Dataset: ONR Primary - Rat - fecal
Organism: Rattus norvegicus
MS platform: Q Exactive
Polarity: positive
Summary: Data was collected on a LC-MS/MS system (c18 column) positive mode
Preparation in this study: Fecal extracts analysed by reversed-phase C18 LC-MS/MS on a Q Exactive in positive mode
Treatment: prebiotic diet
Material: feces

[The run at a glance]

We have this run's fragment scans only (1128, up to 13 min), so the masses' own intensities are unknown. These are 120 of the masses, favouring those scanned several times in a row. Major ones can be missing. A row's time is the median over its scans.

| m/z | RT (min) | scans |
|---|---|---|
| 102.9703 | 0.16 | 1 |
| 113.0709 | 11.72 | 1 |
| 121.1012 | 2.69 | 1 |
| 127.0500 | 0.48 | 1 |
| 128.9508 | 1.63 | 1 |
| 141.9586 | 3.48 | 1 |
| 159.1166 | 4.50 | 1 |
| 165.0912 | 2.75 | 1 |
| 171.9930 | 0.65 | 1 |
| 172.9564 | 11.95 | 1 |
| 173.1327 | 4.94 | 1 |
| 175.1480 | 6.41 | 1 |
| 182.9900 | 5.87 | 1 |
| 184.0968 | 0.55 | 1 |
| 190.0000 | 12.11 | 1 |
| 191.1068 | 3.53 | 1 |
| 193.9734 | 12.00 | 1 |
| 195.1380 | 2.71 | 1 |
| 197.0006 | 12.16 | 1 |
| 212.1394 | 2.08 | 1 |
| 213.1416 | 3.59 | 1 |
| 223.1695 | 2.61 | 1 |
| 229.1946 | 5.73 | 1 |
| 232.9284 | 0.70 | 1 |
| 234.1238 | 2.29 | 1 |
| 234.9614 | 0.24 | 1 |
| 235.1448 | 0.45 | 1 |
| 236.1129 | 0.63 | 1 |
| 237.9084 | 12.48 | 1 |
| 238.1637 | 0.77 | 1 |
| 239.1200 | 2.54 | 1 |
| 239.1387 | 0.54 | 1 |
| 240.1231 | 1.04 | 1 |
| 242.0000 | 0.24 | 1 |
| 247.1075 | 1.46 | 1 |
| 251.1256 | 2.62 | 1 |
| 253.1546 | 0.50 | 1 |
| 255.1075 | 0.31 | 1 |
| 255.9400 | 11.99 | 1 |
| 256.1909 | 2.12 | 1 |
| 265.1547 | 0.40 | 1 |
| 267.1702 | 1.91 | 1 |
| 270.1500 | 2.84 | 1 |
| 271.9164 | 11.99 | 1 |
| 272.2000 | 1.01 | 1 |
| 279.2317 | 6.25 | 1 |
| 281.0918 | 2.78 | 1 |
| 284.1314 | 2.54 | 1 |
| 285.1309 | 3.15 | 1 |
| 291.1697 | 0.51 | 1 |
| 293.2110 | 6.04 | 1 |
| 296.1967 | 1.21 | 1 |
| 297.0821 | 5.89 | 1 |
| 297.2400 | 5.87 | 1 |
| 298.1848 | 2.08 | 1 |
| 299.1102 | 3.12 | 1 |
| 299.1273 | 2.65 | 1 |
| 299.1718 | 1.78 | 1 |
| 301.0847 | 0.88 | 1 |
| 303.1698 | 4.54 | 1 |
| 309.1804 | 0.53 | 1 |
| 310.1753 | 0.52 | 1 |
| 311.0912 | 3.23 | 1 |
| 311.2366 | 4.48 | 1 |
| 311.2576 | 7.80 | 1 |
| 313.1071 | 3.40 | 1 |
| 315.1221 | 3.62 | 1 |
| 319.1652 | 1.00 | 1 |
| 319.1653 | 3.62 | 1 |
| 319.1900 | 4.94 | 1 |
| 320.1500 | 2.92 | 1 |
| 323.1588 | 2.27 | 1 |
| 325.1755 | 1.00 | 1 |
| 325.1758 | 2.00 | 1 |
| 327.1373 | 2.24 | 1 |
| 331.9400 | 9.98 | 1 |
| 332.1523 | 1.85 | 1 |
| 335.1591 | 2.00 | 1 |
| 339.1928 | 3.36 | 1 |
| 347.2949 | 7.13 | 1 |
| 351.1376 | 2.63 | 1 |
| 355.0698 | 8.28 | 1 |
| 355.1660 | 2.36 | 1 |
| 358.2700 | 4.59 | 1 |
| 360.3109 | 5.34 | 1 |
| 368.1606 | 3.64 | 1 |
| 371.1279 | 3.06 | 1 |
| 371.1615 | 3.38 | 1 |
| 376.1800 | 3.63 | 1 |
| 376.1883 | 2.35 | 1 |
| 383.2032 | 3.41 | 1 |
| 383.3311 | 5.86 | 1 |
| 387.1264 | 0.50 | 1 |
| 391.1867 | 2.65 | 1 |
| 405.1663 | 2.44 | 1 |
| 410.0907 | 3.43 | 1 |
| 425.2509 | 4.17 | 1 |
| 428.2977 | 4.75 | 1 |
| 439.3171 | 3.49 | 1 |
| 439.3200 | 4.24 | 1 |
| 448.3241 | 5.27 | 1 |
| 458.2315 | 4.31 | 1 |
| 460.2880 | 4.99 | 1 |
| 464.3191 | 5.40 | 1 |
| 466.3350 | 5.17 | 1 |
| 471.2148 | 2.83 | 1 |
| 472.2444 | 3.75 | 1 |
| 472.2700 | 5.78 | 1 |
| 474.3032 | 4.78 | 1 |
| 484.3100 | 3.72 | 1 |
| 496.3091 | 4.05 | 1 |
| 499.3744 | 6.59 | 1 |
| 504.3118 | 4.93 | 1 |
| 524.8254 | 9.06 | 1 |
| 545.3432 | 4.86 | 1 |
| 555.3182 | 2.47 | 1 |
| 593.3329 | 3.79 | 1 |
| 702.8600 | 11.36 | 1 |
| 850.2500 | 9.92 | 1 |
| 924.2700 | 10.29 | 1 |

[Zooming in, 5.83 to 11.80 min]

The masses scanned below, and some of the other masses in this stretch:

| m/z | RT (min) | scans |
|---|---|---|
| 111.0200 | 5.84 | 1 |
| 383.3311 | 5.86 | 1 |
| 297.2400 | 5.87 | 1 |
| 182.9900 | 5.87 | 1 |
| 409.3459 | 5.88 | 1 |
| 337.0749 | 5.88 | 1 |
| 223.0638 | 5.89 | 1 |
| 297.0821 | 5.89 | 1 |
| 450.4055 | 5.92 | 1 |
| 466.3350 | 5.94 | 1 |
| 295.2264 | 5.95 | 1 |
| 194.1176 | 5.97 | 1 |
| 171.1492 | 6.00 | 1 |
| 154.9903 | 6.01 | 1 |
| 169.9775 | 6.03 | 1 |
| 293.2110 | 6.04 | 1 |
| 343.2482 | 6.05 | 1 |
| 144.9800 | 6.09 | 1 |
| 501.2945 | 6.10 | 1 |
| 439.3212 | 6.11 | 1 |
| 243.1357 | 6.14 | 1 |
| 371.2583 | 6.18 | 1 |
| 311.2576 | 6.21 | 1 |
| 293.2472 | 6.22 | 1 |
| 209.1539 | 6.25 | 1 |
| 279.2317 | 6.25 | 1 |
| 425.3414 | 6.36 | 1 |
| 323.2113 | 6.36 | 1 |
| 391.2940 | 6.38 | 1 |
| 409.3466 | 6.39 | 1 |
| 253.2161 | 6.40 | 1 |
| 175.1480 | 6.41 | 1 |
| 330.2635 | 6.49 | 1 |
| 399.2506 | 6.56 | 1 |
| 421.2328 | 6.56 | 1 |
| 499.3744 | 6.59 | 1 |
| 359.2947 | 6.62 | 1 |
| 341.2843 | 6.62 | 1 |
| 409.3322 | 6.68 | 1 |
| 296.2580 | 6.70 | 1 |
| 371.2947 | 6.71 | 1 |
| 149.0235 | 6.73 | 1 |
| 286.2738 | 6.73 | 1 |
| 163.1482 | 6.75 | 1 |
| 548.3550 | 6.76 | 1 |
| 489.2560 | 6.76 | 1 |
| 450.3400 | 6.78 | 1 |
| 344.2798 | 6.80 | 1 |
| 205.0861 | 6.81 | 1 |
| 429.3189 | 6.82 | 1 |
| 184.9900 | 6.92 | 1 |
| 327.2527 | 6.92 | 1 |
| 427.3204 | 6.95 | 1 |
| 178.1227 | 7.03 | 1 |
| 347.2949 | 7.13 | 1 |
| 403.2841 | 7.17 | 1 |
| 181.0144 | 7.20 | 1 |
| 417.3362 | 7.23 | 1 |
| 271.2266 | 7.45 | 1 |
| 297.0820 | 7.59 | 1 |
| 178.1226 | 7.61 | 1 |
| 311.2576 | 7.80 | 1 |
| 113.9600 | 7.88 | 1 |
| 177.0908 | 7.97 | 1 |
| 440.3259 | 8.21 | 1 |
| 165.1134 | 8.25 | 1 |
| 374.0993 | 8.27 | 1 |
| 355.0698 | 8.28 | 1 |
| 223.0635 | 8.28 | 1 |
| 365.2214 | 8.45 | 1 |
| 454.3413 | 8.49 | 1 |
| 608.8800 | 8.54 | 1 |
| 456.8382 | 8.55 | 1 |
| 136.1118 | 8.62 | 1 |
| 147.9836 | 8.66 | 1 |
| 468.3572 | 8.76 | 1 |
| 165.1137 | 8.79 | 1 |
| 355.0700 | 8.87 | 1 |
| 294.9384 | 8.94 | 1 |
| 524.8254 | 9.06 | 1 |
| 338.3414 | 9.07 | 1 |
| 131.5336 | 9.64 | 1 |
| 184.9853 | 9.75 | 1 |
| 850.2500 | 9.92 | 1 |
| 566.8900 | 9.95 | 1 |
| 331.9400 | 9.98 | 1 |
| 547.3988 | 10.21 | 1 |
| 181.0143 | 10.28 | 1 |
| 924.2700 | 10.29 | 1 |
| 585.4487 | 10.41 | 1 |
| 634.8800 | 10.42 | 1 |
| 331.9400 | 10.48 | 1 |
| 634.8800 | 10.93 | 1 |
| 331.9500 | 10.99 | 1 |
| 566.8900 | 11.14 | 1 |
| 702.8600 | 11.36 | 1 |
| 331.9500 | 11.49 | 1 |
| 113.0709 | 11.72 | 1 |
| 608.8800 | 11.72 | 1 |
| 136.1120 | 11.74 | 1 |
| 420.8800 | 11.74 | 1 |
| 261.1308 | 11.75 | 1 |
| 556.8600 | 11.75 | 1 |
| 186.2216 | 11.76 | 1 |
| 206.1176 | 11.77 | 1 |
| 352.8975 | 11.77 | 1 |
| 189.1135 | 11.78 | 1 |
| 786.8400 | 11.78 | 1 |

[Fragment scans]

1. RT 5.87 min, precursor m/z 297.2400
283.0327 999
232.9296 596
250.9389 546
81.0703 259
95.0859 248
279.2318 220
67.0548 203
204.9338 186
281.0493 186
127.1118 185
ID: Small ions: 95.0859 C7H11+, 81.0703 C6H9+, 67.0548 C5H7+.

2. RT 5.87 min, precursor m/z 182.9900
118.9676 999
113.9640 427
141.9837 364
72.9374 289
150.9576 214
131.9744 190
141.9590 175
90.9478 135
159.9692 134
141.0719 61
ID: Reads as inorganic or metal-containing ion.

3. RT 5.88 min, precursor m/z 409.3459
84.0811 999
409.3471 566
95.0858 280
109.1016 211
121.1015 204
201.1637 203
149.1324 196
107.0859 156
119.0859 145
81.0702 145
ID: Small ions: 149.1324 C11H17+, 121.1015 C9H13+, 119.0859 C9H11+, 109.1016 C8H13+, 107.0859 C8H11+, 95.0858 C7H11+, 84.0811 C5H10N+, 81.0702 C6H9+.

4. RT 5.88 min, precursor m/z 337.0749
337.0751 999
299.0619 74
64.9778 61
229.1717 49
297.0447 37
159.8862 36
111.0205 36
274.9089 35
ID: Reads as siloxane background ion. A better scan would help confirm this.

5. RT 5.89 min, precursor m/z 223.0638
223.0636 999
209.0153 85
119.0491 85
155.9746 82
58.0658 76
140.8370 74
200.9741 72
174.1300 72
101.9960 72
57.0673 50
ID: Reads as inorganic or metal-containing ion. A better scan would help confirm this.

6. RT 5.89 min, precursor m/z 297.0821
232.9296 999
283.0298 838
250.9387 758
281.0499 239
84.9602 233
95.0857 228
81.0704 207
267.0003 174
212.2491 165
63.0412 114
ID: Reads as metal adduct ion. A better scan would help confirm this.

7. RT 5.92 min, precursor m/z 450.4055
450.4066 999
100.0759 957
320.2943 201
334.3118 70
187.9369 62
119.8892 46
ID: Likely formula C27H51N3O2 ([M+H]+, ion C27H52N3O2+).
Structure candidates for C27H51N3O2 [M+H]+, most likely first: CCCCCC=CCC=CCCCCCCCC(=O)NCCCCNCCCNC(C)=O (in silico) 0.14; not listed 0.86
Peak formulas, by exact mass: 100.0759: C5H10NO+; 320.2943: C21H38NO+; 334.3118: C22H40NO+; 450.4066: C27H52N3O2+ (precursor)

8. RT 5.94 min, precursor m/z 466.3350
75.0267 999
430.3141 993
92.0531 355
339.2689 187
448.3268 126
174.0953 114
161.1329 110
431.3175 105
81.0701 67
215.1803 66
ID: [M+H]+ of C27H47NO3S; a weak lead is CSCCNC(=O)CCC(C)C1CCC2C3CCC4CC(O)CCC4(C)C3CC(O)C12C or something close to it.
Structure candidates for C27H47NO3S [M+H]+, most likely first: CSCCNC(=O)CCC(C)C1CCC2C3CCC4CC(O)CCC4(C)C3CC(O)C12C 0.30; CSCCNC(=O)CCC(C)C1CCC2C3C(O)CC4CC(O)CCC4(C)C3CCC12C 0.19; not listed 0.51
Peak formulas, by exact mass: 75.0267: C3H7S+; 81.0701: C6H9+; 92.0531: C3H10NS+; 161.1329: C12H17+; 174.0953: C8H16NOS+; 215.1803: C16H23+; 339.2689: C24H35O+; 430.3141: C27H44NOS+ (2 H2O lost); 448.3268: C27H46NO2S+ (H2O lost)

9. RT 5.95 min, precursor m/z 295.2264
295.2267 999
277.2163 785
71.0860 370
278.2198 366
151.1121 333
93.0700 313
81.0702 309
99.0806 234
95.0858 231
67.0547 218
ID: A weak lead: FA 18:3;O, C18H30O3, [M+H]+.
Peak formulas, by exact mass: 67.0547: C5H7+; 71.0860: C5H11+; 81.0702: C6H9+; 93.0700: C7H9+; 95.0858: C7H11+; 99.0806: C6H11O+; 151.1121: C10H15O+; 277.2163: C18H29O2+ (H2O lost); 295.2267: C18H31O3+ (precursor)

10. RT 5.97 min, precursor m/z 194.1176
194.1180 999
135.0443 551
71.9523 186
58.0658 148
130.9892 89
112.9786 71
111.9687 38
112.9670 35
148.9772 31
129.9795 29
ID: Likely formula C11H16NO2 ([M]+, ion C11H16NO2+).
Structure candidates for C11H16NO2 [M]+, most likely first: (4-carboxyphenyl)methyl-trimethylazanium, C[N+](C)(C)Cc1ccc(C(=O)O)cc1 0.48; (3-carboxyphenyl)methyl-trimethylazanium, C[N+](C)(C)Cc1cccc(C(=O)O)c1 0.03; not listed 0.49
Peak formulas, by exact mass: 58.0658: C3H8N+; 135.0443: C8H7O2+ (C3H9N lost); 194.1180: C11H16NO2+ (precursor)

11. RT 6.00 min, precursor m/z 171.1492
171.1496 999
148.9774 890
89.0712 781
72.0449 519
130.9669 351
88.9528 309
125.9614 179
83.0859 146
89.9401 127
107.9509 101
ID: Best ion formula, uncertain: C9H19N2O+.

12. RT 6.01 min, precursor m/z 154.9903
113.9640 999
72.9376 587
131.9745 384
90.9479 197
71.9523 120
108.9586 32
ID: Reads as inorganic or metal-containing ion.

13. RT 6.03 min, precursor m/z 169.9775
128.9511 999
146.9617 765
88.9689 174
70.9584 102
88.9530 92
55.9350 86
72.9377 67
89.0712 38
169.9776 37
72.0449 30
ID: Reads as inorganic or metal-containing ion.

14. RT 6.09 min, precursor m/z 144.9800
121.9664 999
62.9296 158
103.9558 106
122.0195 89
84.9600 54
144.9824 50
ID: Reads as inorganic or metal-containing ion.

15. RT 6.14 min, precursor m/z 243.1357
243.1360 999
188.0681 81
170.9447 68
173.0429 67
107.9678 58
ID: The ion is C14H20NaO2+. Another ion of the same compound would help confirm this.

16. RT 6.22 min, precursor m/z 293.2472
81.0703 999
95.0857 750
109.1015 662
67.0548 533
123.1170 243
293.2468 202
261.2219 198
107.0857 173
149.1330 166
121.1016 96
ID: A weak lead: FA 18:3 methyl ester, C19H32O2, [M+H]+.
Peak formulas, by exact mass: 67.0548: C5H7+; 81.0703: C6H9+; 95.0857: C7H11+; 107.0857: C8H11+; 109.1015: C8H13+; 121.1016: C9H13+; 123.1170: C9H15+; 149.1330: C11H17+; 261.2219: C18H29O+ (CH4O lost); 293.2468: C19H33O2+ (precursor)

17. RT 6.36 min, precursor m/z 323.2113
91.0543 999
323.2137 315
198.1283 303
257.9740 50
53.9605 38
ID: Likely formula C21H26N2O ([M+H]+, ion C21H27N2O+).
Structure candidates for C21H26N2O [M+H]+, most likely first: CCC(=O)N(c1ccccc1)C1CCN(Cc2ccccc2)CC1 0.16; 3-Cyclohexyl-1,1-dibenzylurea, O=C(NC1CCCCC1)N(Cc1ccccc1)Cc1ccccc1 0.04; not listed 0.80
Peak formulas, by exact mass: 91.0543: C7H7+; 198.1283: C14H16N+; 323.2137: C21H27N2O+ (precursor)

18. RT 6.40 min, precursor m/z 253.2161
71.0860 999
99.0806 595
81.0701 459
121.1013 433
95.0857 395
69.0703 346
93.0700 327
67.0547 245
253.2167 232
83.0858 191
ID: The ion is C16H29O2+. Class: Fatty Acyls.
Structure candidates for C16H30O3 [M+H-H2O]+, most likely first: 11-Oxohexadecanoic acid, CCCCCC(=O)CCCCCCCCCC(=O)O 0.39; not listed 0.61
Peak formulas, by exact mass: 67.0547: C5H7+; 69.0703: C5H9+; 71.0860: C5H11+; 81.0701: C6H9+; 83.0858: C6H11+; 93.0700: C7H9+; 95.0857: C7H11+; 99.0806: C6H11O+; 121.1013: C9H13+; 253.2167: C16H29O2+ (precursor)

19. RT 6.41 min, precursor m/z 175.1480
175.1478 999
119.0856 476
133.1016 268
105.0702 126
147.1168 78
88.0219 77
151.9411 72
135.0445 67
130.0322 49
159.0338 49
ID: The ion is C13H19+.
Structure candidates for C13H20O [M+H-H2O]+, most likely first: 2,5,5-trimethyl-1,3,6,7-tetrahydronaphthalen-2-ol, CC1(O)CC=C2C(=CCCC2(C)C)C1 0.12; CC1=CC2=CC(O)CC(C)(C)C2CC1 (in silico) 0.03; not listed 0.85
Peak formulas, by exact mass: 105.0702: C8H9+ (C5H10 lost); 119.0856: C9H11+ (C4H8 lost); 133.1016: C10H13+ (C3H6 lost); 147.1168: C11H15+ (C2H4 lost); 175.1478: C13H19+ (precursor)

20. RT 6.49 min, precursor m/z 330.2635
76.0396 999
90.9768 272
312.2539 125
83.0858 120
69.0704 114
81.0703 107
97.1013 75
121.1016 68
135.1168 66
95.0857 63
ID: [M+H]+ of C18H35NO4. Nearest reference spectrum 3-hydroxyhexadecanoyl glycine, CCCCCCCCCCCCCC(O)CC(=O)NCC(=O)O; the fit is partial, so an isomer is as likely. Chain, branch and double-bond positions are not determined.
Peak formulas, by exact mass: 69.0704: C5H9+; 76.0396: C2H6NO2+; 81.0703: C6H9+; 83.0858: C6H11+; 95.0857: C7H11+; 97.1013: C7H13+; 121.1016: C9H13+; 135.1168: C10H15+; 312.2539: C18H34NO3+ (H2O lost)

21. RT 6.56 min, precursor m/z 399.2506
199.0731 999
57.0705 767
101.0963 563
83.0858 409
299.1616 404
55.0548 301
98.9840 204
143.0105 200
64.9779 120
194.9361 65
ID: The ion is C18H40O7P+.
Peak formulas, by exact mass: 55.0548: C4H7+; 57.0705: C4H9+; 83.0858: C6H11+; 98.9840: H4O4P+; 101.0963: C6H13O+; 143.0105: C2H8O5P+; 199.0731: C6H16O5P+; 299.1616: C12H28O6P+

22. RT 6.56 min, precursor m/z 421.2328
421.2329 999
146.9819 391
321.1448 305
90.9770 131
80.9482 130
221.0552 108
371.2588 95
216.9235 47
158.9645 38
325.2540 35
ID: Likely Tri(butoxyethyl)phosphate, CCCCOCCOP(=O)(OCCOCCCC)OCCOCCCC (C18H39O7P, [M+Na]+).
Structure candidates for C18H39O7P [M+Na]+, most likely first: Tri(butoxyethyl)phosphate, CCCCOCCOP(=O)(OCCOCCCC)OCCOCCCC 0.84; not listed 0.16
Peak formulas, by exact mass: 146.9819: C2H5NaO4P+; 221.0552: C6H15NaO5P+; 321.1448: C12H27NaO6P+; 421.2329: C18H39NaO7P+ (precursor)

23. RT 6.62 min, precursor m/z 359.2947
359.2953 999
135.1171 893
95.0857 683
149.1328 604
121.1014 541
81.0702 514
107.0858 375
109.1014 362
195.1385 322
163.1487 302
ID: C24H40O3, seen as [M+H-H2O]+. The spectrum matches Lithocholic acid, C12(C)CCC3C(CCC4CC(O)CCC43C)C1CCC2C(C)CCC(=O)O (MSI level 2).
Peak formulas, by exact mass: 81.0702: C6H9+; 95.0857: C7H11+; 107.0858: C8H11+; 109.1014: C8H13+; 121.1014: C9H13+; 135.1171: C10H15+; 149.1328: C11H17+; 163.1487: C12H19+; 195.1385: C12H19O2+; 359.2953: C24H39O2+ (precursor)

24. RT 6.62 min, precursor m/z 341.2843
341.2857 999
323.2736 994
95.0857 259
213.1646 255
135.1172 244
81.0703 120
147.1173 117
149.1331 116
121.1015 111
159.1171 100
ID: Elutes with scan 23, and the two masses fit one molecule, C24H40O3, as [M+H-H2O]+ there and [M+H-2H2O]+ here. The ion is then C24H37O+.
Peak formulas, by exact mass: 81.0703: C6H9+; 95.0857: C7H11+; 121.1015: C9H13+; 135.1172: C10H15+; 147.1173: C11H15+; 149.1331: C11H17+; 159.1171: C12H15+; 213.1646: C16H21+; 323.2736: C24H35+ (H2O lost); 341.2857: C24H37O+ (precursor)

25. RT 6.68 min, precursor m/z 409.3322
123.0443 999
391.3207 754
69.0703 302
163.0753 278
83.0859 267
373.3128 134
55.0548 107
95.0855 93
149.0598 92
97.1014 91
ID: Likely formula C25H44O4 ([M+H]+, ion C25H45O4+).
Peak formulas, by exact mass: 55.0548: C4H7+; 69.0703: C5H9+; 83.0859: C6H11+; 95.0855: C7H11+; 97.1014: C7H13+; 123.0443: C7H7O2+; 149.0598: C9H9O2+; 163.0753: C10H11O2+; 391.3207: C25H43O3+ (H2O lost)

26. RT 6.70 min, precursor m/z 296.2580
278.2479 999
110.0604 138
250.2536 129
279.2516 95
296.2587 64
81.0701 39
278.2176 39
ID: Likely formula C18H33NO2 ([M+H]+, ion C18H34NO2+).
Peak formulas, by exact mass: 110.0604: C6H8NO+; 250.2536: C17H32N+ (CH2O2 lost); 278.2479: C18H32NO+ (H2O lost); 296.2587: C18H34NO2+ (precursor)

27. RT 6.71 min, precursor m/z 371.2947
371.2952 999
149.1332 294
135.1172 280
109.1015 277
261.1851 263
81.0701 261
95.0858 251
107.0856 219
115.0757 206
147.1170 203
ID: The ion is C25H39O2+.
Peak formulas, by exact mass: 81.0701: C6H9+; 95.0858: C7H11+; 107.0856: C8H11+; 109.1015: C8H13+; 115.0757: C6H11O2+; 135.1172: C10H15+; 147.1170: C11H15+; 149.1332: C11H17+; 261.1851: C17H25O2+; 371.2952: C25H39O2+ (precursor)

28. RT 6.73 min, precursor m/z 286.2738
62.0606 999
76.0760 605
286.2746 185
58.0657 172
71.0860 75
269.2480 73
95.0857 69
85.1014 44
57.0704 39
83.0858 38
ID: N-acylethanolamine; NAE 15:0; C17H35NO2; [M+H]+. Branching and the place of the chain on the backbone are not determined.
Peak formulas, by exact mass: 58.0657: C3H8N+; 62.0606: C2H8NO+; 71.0860: C5H11+; 76.0760: C3H10NO+; 85.1014: C6H13+; 95.0857: C7H11+; 269.2480: C17H33O2+ (NH3 lost); 286.2746: C17H36NO2+ (precursor)

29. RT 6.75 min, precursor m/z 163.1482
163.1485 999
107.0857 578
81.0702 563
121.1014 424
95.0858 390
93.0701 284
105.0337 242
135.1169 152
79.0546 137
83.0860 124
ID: The ion is C12H19+.
Peak formulas, by exact mass: 79.0546: C6H7+ (C6H12 lost); 81.0702: C6H9+ (C6H10 lost); 83.0860: C6H11+ (C6H8 lost); 93.0701: C7H9+ (C5H10 lost); 95.0858: C7H11+ (C5H8 lost); 107.0857: C8H11+ (C4H8 lost); 121.1014: C9H13+ (C3H6 lost); 135.1169: C10H15+ (C2H4 lost); 163.1485: C12H19+ (precursor)

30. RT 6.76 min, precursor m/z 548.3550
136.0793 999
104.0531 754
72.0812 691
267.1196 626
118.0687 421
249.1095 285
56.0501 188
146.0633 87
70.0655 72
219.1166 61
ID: Small ions: 72.0812 C4H10N+, 70.0655 C4H8N+, 56.0501 C3H6N+.

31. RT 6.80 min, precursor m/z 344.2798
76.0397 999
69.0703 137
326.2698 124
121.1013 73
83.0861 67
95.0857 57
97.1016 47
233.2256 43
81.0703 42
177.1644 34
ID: The ion is C19H38NO4+.
Peak formulas, by exact mass: 69.0703: C5H9+; 76.0397: C2H6NO2+; 81.0703: C6H9+; 83.0861: C6H11+; 95.0857: C7H11+; 97.1016: C7H13+; 121.1013: C9H13+; 326.2698: C19H36NO3+ (H2O lost)

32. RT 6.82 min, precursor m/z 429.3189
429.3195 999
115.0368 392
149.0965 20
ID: Likely formula C22H46O6 ([M+Na]+, ion C22H46NaO6+).
Peak formulas, by exact mass: 115.0368: C3H8NaO3+; 149.0965: C10H13O+; 429.3195: C22H46NaO6+ (precursor)

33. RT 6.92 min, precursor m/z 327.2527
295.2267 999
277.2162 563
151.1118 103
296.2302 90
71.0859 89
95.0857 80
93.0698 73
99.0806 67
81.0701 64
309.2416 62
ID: Likely formula C19H34O4 ([M+H]+, ion C19H35O4+).
Structure candidates for C19H34O4 [M+H]+, most likely first: methyl 9,12-dioxooctadecanoate, CCCCCCC(=O)CCC(=O)CCCCCCCC(=O)OC 0.22; methyl 8,11-dioxooctadecanoate, CCCCCCCC(=O)CCC(=O)CCCCCCC(=O)OC 0.03; not listed 0.75
Peak formulas, by exact mass: 71.0859: C5H11+; 81.0701: C6H9+; 93.0698: C7H9+; 95.0857: C7H11+; 99.0806: C6H11O+; 151.1118: C10H15O+; 277.2162: C18H29O2+; 295.2267: C18H31O3+ (CH4O lost); 309.2416: C19H33O3+ (H2O lost)

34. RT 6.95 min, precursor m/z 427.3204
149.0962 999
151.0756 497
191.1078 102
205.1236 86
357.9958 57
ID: Best ion formula, uncertain: C28H43O3+.
Peak formulas, by exact mass: 149.0962: C10H13O+; 151.0756: C9H11O2+; 191.1078: C12H15O2+; 205.1236: C13H17O2+

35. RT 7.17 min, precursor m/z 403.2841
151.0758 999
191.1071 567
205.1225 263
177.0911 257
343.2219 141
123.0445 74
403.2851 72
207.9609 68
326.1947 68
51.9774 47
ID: The ion is C25H39O4+.
Peak formulas, by exact mass: 123.0445: C7H7O2+; 151.0758: C9H11O2+; 177.0911: C11H13O2+; 191.1071: C12H15O2+; 205.1225: C13H17O2+; 403.2851: C25H39O4+ (precursor)

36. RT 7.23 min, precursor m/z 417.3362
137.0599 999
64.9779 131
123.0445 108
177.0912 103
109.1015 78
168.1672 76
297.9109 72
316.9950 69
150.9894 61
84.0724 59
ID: The ion is C27H45O3+.
Structure candidates for C27H46O4 [M+H-H2O]+, most likely first: [16]-Gingerol, CCCCCCCCCCCCCCCC(O)CC(=O)CCc1ccc(O)c(OC)c1 0.11; not listed 0.89
Peak formulas, by exact mass: 109.1015: C8H13+; 123.0445: C7H7O2+; 137.0599: C8H9O2+; 177.0912: C11H13O2+

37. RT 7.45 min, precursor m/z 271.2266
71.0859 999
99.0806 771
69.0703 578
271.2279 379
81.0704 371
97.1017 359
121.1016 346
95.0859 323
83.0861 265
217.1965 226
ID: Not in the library, but it fragments like FA 18:2;O offset by -26.0157 = -C2H2. 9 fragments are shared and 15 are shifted. That gives C16H30O3 ([M+H]+). The formula is firmer than the structure.
Peak formulas, by exact mass: 69.0703: C5H9+; 71.0859: C5H11+; 81.0704: C6H9+; 83.0861: C6H11+; 95.0859: C7H11+; 97.1017: C7H13+; 99.0806: C6H11O+; 121.1016: C9H13+; 271.2279: C16H31O3+ (precursor)

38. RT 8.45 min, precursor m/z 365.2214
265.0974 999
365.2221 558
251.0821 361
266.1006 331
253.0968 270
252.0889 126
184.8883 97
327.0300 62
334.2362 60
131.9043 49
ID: Likely formula C23H28N2O2 ([M+H]+, ion C23H29N2O2+).
Structure candidates for C23H28N2O2 [M+H]+, most likely first: 1-(methylamino)-4-(octylamino)anthracene-9,10-dione, CCCCCCCCNc1ccc(NC)c2c1C(=O)c1ccccc1C2=O 0.47; 1-(2-ethylhexylamino)-4-(methylamino)anthracene-9,10-dione, CCCCC(CC)CNc1ccc(NC)c2c1C(=O)c1ccccc1C2=O 0.18; not listed 0.35
Peak formulas, by exact mass: 251.0821: C15H11N2O2+; 252.0889: C15H12N2O2+•; 253.0968: C15H13N2O2+; 265.0974: C16H13N2O2+; 365.2221: C23H29N2O2+ (precursor)

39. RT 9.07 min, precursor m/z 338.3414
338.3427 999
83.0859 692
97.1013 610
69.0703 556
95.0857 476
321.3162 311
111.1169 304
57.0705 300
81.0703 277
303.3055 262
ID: FA 22:1 amide, C22H43NO, [M+H]+ (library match).
Peak formulas, by exact mass: 57.0705: C4H9+; 69.0703: C5H9+; 81.0703: C6H9+; 83.0859: C6H11+; 95.0857: C7H11+; 97.1013: C7H13+; 111.1169: C8H15+; 303.3055: C22H39+ (H2O + NH3 lost); 321.3162: C22H41O+ (NH3 lost); 338.3427: C22H44NO+ (precursor)

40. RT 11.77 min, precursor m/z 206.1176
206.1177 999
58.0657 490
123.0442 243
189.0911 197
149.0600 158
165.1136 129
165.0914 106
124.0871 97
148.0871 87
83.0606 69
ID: The ion is C12H16NO2+.
Peak formulas, by exact mass: 58.0657: C3H8N+; 123.0442: C7H7O2+ (C5H9N lost); 149.0600: C9H9O2+ (C3H7N lost); 165.0914: C10H13O2+ (C2H3N lost); 189.0911: C12H13O2+ (NH3 lost); 206.1177: C12H16NO2+ (precursor)

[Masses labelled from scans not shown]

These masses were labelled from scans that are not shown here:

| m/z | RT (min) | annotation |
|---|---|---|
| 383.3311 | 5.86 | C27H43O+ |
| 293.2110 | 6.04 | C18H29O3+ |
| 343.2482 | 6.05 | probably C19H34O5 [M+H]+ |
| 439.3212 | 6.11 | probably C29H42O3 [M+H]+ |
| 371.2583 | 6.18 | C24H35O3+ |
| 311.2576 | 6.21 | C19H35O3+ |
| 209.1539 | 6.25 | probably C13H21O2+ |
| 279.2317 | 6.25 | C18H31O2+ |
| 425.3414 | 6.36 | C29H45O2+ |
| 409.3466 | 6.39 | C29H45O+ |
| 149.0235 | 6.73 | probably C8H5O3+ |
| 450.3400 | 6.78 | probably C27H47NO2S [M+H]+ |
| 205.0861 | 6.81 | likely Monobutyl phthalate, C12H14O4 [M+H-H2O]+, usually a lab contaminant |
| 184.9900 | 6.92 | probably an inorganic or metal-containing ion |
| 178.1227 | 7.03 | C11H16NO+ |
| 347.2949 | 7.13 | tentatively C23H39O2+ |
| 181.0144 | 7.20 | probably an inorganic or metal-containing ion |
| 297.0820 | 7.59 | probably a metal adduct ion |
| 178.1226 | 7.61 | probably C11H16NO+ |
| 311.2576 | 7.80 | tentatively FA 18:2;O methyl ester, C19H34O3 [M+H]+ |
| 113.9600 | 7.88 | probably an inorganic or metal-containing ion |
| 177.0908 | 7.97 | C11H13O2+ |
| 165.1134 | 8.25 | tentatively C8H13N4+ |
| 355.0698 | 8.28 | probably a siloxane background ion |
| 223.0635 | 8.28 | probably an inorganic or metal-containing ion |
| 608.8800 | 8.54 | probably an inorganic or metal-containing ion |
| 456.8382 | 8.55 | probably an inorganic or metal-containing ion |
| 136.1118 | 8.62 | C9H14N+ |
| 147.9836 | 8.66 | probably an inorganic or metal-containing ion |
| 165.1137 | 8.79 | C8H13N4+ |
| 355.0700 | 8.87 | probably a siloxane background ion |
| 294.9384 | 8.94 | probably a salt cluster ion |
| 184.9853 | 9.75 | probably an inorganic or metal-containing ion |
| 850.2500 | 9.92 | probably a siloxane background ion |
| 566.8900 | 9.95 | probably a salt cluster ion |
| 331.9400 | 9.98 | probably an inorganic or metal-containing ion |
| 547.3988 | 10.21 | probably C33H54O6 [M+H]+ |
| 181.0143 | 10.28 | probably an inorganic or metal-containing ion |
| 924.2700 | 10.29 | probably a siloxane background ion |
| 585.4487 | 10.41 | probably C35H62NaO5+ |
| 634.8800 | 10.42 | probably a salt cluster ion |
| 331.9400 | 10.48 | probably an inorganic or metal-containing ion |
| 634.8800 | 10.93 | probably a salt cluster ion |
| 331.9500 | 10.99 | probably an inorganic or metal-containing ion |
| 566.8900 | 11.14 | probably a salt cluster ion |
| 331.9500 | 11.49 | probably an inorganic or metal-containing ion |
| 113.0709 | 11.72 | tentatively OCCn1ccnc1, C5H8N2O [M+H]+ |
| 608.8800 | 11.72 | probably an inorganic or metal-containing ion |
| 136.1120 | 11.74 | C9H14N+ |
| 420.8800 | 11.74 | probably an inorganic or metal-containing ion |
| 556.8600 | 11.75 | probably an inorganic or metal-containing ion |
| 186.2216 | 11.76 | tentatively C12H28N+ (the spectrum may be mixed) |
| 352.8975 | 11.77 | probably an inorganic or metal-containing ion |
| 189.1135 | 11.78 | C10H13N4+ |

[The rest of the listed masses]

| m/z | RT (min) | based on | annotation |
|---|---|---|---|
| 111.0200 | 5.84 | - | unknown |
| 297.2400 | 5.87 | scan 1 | unknown |
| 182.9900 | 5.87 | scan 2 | probably an inorganic or metal-containing ion |
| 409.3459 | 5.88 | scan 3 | unknown |
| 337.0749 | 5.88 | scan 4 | probably a siloxane background ion |
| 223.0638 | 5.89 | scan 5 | probably an inorganic or metal-containing ion |
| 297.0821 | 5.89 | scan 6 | probably a metal adduct ion |
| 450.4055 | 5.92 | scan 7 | probably C27H51N3O2 [M+H]+ |
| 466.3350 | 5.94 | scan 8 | tentatively CSCCNC(=O)CCC(C)C1CCC2C3CCC4CC(O)CCC4(C)C3CC(O)C12C or an isomer, C27H47NO3S [M+H]+ |
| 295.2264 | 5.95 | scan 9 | tentatively FA 18:3;O, C18H30O3 [M+H]+ |
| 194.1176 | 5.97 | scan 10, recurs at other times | probably C11H16NO2 [M]+ (perhaps background, or a peak's tail) |
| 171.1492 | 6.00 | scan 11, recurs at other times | tentatively C9H19N2O+ (perhaps background, or a peak's tail) |
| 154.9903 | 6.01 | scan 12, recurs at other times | probably an inorganic or metal-containing ion (perhaps background, or a peak's tail) |
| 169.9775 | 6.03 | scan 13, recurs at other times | probably an inorganic or metal-containing ion (perhaps background, or a peak's tail) |
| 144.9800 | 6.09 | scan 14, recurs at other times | probably an inorganic or metal-containing ion (perhaps background, or a peak's tail) |
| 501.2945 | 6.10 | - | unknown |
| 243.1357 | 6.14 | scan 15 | probably C14H20NaO2+ |
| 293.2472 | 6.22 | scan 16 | tentatively FA 18:3 methyl ester, C19H32O2 [M+H]+ |
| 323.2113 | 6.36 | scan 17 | probably C21H26N2O [M+H]+ |
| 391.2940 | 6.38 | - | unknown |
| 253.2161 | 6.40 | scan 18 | C16H29O2+ |
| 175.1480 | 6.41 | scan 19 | C13H19+ |
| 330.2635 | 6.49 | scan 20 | tentatively 3-hydroxyhexadecanoyl glycine or an isomer, C18H35NO4 [M+H]+ |
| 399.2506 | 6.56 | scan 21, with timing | probably [M+H]+ of the molecule that gives 421.2328 (likely Tri(butoxyethyl)phosphate), usually a lab contaminant |
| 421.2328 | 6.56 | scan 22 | likely Tri(butoxyethyl)phosphate, C18H39O7P [M+Na]+, usually a lab contaminant |
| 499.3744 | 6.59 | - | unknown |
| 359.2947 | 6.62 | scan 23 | putatively Lithocholic acid, C24H40O3 [M+H-H2O]+ |
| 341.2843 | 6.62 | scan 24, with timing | probably [M+H-2H2O]+ of the molecule that gives 359.2947 (putatively Lithocholic acid) |
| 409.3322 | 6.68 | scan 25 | probably C25H44O4 [M+H]+ |
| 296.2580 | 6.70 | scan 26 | probably C18H33NO2 [M+H]+ |
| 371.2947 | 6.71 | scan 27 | C25H39O2+ |
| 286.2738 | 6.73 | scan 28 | NAE 15:0, C17H35NO2 [M+H]+ |
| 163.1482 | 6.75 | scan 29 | C12H19+ |
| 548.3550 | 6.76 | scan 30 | unknown |
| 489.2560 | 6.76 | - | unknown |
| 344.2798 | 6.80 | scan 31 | C19H38NO4+ |
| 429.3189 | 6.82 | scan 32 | probably C22H46O6 [M+Na]+ |
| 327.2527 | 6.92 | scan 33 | probably C19H34O4 [M+H]+ |
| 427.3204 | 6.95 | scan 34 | tentatively C28H43O3+ |
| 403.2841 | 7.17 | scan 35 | C25H39O4+ |
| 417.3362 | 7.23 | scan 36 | C27H45O3+ |
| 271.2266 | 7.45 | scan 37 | probably C16H30O3 [M+H]+ |
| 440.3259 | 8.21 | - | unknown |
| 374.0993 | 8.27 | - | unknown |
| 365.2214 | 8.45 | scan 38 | probably C23H28N2O2 [M+H]+ |
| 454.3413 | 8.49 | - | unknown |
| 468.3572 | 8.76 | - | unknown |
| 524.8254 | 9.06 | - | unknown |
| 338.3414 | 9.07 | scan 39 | putatively FA 22:1 amide, C22H43NO [M+H]+, usually a lab contaminant |
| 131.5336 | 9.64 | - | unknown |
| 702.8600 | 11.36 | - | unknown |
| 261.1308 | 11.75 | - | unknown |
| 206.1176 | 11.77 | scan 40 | C12H16NO2+ |
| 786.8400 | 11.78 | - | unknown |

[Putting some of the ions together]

- At 6.56 min, 2 masses probably come from one molecule, likely Tri(butoxyethyl)phosphate (C18H39O7P), usually a lab contaminant: 421.2328 [M+Na]+ and 399.2506 [M+H]+.
- At 6.62 min, 2 masses probably come from one molecule, putatively Lithocholic acid (C24H40O3): 359.2947 [M+H-H2O]+ and 341.2843 [M+H-2H2O]+.